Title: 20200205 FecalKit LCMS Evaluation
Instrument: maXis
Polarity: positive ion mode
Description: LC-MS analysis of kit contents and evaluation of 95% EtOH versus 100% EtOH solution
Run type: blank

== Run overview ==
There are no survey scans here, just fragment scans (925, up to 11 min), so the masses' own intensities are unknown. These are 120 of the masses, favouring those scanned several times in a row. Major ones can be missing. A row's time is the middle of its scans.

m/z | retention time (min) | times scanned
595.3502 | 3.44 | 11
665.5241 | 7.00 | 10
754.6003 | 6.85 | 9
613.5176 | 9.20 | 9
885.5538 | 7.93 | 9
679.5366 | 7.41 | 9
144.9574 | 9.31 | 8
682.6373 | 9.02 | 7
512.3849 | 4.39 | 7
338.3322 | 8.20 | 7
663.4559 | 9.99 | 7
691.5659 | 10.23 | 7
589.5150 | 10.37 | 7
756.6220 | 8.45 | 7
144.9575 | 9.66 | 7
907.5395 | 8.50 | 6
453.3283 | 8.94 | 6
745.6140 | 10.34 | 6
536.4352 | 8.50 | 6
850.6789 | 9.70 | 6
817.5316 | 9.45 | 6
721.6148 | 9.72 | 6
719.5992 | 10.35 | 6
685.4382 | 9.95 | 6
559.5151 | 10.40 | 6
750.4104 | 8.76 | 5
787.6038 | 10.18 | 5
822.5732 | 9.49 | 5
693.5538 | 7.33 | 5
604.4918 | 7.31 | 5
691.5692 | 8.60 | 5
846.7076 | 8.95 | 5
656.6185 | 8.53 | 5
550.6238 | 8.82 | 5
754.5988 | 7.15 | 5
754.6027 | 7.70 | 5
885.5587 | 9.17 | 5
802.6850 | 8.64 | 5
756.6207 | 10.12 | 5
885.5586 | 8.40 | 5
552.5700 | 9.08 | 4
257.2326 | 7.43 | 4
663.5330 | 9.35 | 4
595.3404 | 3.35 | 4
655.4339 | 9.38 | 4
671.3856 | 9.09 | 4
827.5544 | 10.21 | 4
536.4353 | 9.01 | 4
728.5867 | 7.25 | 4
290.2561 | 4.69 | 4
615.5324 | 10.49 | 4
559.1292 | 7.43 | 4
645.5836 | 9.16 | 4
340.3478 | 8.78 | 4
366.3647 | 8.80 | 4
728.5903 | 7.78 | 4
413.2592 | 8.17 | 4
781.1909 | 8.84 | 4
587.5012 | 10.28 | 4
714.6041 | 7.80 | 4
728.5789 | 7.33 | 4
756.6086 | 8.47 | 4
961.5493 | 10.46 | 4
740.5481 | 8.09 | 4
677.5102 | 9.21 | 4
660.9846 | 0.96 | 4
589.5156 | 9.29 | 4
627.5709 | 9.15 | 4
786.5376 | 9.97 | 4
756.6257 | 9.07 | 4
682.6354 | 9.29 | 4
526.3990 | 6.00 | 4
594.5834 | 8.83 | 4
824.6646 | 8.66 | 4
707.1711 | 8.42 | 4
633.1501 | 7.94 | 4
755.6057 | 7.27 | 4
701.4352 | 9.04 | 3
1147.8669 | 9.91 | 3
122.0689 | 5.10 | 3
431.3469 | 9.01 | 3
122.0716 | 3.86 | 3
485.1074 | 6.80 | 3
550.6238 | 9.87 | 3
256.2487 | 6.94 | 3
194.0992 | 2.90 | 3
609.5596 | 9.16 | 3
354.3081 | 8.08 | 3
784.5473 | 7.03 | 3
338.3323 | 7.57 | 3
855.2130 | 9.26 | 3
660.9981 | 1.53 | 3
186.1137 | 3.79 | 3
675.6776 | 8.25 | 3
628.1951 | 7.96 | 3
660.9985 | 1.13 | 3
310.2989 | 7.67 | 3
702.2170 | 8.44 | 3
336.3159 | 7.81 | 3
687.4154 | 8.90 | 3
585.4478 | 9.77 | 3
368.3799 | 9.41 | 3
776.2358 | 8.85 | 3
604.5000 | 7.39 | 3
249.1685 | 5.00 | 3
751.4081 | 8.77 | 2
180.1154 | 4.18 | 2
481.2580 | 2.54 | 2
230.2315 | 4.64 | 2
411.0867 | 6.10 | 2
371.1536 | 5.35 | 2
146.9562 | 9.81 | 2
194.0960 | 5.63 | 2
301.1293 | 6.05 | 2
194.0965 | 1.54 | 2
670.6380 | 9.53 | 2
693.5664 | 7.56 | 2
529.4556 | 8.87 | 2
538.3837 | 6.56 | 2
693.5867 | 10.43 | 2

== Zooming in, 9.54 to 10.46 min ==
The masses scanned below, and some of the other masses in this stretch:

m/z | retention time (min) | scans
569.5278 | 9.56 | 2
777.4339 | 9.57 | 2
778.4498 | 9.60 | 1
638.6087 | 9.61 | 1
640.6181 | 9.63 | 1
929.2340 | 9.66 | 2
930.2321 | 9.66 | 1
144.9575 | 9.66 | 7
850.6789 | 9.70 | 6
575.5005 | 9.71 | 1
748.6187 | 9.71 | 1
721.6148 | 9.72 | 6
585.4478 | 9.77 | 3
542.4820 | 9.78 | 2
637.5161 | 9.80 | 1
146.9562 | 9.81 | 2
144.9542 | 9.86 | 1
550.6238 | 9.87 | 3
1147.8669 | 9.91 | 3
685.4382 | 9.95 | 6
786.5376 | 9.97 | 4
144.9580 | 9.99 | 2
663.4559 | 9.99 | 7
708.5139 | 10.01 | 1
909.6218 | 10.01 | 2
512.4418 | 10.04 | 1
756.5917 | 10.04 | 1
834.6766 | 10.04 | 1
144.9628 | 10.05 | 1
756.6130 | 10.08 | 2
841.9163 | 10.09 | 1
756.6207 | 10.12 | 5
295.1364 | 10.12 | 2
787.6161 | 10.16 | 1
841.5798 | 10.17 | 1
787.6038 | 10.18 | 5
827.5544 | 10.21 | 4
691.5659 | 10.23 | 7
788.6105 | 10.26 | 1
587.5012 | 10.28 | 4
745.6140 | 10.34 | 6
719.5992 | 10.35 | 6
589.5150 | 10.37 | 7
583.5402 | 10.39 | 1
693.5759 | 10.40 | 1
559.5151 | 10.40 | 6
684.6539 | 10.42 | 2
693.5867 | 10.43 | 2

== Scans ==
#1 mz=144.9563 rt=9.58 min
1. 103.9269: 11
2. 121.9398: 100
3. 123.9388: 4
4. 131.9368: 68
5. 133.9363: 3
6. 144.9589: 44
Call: Likely inorganic or metal-containing ion.

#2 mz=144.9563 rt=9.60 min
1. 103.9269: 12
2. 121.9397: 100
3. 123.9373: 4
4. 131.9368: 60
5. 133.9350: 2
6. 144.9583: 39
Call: Likely inorganic or metal-containing ion.

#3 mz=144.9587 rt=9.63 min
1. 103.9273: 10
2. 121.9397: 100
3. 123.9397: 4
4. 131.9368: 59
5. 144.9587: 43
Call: Likely inorganic or metal-containing ion.

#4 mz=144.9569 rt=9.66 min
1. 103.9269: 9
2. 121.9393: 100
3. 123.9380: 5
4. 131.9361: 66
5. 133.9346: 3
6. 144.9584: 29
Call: Likely inorganic or metal-containing ion.

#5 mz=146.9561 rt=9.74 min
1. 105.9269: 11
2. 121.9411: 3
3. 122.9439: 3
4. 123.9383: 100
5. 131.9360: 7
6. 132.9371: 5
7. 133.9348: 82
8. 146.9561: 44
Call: Likely inorganic or metal-containing ion.

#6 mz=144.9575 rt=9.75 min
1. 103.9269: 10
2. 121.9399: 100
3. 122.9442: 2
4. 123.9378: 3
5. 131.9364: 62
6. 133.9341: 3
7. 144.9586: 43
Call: Likely inorganic or metal-containing ion.

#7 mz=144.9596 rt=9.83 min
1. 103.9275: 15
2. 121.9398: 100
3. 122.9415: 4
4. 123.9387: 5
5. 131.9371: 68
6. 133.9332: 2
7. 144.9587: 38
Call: Likely inorganic or metal-containing ion.

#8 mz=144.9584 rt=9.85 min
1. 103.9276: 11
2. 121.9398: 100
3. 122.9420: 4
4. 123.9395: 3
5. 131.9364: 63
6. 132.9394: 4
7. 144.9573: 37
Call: Likely inorganic or metal-containing ion.

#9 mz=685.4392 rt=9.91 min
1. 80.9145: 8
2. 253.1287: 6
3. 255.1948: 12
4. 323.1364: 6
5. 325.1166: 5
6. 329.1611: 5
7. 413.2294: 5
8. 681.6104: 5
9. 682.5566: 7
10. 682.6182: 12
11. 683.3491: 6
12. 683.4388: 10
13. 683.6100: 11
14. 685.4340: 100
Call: Tentative composition C42H63NaO4P+. This ion alone may not settle the call.

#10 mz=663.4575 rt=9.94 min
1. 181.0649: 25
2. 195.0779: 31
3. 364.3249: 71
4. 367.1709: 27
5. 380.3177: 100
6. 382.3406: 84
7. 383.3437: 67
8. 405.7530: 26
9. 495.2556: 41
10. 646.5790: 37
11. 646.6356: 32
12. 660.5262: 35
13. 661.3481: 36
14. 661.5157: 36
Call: Ion formula C42H64O4P+; adduct and structure open. This scan alone may not settle the call.

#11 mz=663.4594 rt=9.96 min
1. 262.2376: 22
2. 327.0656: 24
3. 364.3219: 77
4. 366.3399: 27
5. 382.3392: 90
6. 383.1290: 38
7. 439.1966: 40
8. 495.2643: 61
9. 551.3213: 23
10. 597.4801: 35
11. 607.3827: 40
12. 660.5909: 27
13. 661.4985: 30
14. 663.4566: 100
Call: Ion formula C42H64O4P+; adduct and structure open. This scan alone may not settle the call.

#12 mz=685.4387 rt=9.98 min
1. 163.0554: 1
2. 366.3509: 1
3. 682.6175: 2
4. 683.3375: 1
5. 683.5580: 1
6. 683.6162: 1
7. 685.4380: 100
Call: Ion formula C42H63NaO4P+; adduct and structure open. This ion alone may not settle the call.

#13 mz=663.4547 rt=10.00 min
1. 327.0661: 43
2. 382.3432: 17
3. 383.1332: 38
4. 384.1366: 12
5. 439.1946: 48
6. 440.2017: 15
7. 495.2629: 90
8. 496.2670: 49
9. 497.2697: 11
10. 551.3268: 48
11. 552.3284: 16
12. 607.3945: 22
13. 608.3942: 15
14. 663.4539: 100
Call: Ion formula C42H64O4P+; adduct and structure open. This scan alone may not settle the call.

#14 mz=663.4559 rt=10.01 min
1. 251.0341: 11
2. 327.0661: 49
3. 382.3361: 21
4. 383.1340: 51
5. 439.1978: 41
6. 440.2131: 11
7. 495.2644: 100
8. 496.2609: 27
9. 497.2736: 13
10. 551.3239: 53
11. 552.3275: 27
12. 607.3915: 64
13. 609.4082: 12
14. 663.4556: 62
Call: Likely Tris(2,4-di-tert-butylphenyl)phosphate, CC(C)(C)c1ccc(OP(=O)(Oc2ccc(C(C)(C)C)cc2C(C)(C)C)Oc2ccc(C(C)(C)C)cc2C(C)(C)C)c(C(C)(C)C)c1 or a close isomer (C42H63O4P, [M+H]+).

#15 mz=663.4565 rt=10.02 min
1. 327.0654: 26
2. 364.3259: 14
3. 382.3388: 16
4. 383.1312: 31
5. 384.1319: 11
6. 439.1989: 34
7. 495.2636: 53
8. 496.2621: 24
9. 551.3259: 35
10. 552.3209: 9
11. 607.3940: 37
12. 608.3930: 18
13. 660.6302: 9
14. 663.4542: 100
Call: [M+H]+ of C42H63O4P; a weak lead is Tris(2,4-di-tert-butylphenyl)phosphate, CC(C)(C)c1ccc(OP(=O)(Oc2ccc(C(C)(C)C)cc2C(C)(C)C)Oc2ccc(C(C)(C)C)cc2C(C)(C)C)c(C(C)(C)C)c1 or something close to it.

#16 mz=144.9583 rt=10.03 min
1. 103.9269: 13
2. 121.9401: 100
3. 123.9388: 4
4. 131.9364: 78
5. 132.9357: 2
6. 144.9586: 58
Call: Likely inorganic or metal-containing ion.

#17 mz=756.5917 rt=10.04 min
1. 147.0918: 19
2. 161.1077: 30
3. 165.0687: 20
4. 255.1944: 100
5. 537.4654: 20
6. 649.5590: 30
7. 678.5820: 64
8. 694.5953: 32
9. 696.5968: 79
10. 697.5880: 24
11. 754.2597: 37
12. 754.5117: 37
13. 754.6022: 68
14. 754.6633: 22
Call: Low-mass fragments fit 161.1077 C10H13N2+, 147.0918 C9H11N2+.

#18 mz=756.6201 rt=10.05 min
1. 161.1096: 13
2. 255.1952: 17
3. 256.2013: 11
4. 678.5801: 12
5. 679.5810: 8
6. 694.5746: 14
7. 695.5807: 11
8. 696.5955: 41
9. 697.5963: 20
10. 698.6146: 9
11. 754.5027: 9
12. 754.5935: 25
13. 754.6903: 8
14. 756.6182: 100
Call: Tentative composition C47H82NO6+. This scan alone may not settle the call.

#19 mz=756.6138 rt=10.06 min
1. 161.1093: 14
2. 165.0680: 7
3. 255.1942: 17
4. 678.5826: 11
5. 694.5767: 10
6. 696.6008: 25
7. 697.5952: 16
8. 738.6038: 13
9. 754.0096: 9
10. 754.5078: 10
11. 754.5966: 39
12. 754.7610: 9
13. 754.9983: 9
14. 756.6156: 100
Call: Tentative composition C47H82NO6+. This scan alone may not settle the call.

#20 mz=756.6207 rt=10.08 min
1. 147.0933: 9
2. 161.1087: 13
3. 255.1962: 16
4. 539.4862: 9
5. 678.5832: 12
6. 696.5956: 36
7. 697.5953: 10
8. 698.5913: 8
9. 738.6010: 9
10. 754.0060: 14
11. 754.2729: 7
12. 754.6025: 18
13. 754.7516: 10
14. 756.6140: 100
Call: Tentative composition C47H82NO6+. This scan alone may not settle the call.

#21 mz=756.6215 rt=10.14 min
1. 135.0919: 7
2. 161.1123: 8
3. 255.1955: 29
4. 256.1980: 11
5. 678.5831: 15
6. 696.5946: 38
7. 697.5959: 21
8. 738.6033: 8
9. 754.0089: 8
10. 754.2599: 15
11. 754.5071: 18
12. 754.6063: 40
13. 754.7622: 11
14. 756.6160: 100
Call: Ion formula C47H82NO6+; adduct and structure open. This scan alone may not settle the call.

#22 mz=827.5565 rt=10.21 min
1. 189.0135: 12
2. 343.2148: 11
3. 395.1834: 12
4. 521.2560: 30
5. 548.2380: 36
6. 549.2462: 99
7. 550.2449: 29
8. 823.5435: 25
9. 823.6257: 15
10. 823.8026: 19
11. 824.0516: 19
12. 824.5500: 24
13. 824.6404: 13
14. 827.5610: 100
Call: No annotation.

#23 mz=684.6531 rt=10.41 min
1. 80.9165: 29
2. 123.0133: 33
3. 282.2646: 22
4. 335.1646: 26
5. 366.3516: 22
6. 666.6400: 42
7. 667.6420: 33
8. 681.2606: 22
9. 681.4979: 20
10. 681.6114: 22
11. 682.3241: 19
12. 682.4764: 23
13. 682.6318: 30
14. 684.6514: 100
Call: Tentatively the lipid Cer 42:0;O4 (C42H85NO5, [M+H]+).

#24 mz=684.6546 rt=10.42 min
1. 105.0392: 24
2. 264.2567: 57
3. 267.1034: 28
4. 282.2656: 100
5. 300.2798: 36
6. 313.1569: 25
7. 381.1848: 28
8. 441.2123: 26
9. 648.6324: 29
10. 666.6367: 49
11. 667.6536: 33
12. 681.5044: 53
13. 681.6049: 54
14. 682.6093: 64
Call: Tentative composition C42H86NO5+. Much of the strong signal is not assigned to this ion.

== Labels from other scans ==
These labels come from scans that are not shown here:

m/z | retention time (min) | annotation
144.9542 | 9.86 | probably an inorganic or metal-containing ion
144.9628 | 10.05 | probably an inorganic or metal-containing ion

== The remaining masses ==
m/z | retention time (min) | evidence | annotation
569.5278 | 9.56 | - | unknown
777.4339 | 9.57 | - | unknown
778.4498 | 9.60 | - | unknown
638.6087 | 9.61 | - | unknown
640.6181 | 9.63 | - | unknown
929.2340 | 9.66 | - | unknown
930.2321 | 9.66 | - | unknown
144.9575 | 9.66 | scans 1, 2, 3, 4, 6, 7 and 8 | probably an inorganic or metal-containing ion
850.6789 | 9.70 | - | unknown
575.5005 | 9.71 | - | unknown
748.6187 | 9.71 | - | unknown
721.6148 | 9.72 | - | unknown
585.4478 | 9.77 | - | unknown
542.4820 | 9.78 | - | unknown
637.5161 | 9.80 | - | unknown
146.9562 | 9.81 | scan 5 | probably an inorganic or metal-containing ion
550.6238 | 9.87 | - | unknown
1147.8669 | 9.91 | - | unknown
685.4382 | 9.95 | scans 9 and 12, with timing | probably [M+Na]+ of the molecule that gives 663.4559 (likely Tris(2,4-di-tert-butylphenyl)phosphate or an isomer), usually a lab contaminant
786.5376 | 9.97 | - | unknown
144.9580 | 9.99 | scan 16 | probably an inorganic or metal-containing ion
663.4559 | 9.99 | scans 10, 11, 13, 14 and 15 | likely Tris(2,4-di-tert-butylphenyl)phosphate or an isomer, C42H63O4P [M+H]+, usually a lab contaminant
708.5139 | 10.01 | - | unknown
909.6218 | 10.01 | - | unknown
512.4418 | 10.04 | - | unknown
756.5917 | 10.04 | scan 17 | unknown
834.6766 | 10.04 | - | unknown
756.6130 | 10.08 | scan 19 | tentatively C47H82NO6+
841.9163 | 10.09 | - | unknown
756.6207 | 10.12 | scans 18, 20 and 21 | tentatively C47H82NO6+
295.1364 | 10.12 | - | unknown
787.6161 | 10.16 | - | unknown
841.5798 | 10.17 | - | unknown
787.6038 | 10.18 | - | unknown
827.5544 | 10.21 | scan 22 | unknown
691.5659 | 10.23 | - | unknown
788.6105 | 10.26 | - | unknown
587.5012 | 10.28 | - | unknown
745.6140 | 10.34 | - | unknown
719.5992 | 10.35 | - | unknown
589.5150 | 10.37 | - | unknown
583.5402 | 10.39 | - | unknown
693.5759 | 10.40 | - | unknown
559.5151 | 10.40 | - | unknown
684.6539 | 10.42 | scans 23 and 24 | tentatively Cer 42:0;O4, C42H85NO5 [M+H]+
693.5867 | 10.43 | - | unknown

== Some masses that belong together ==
- At 9.99 min, 2 masses probably come from one molecule, likely Tris(2,4-di-tert-butylphenyl)phosphate or an isomer (C42H63O4P), usually a lab contaminant: 663.4559 [M+H]+ and 685.4382 [M+Na]+.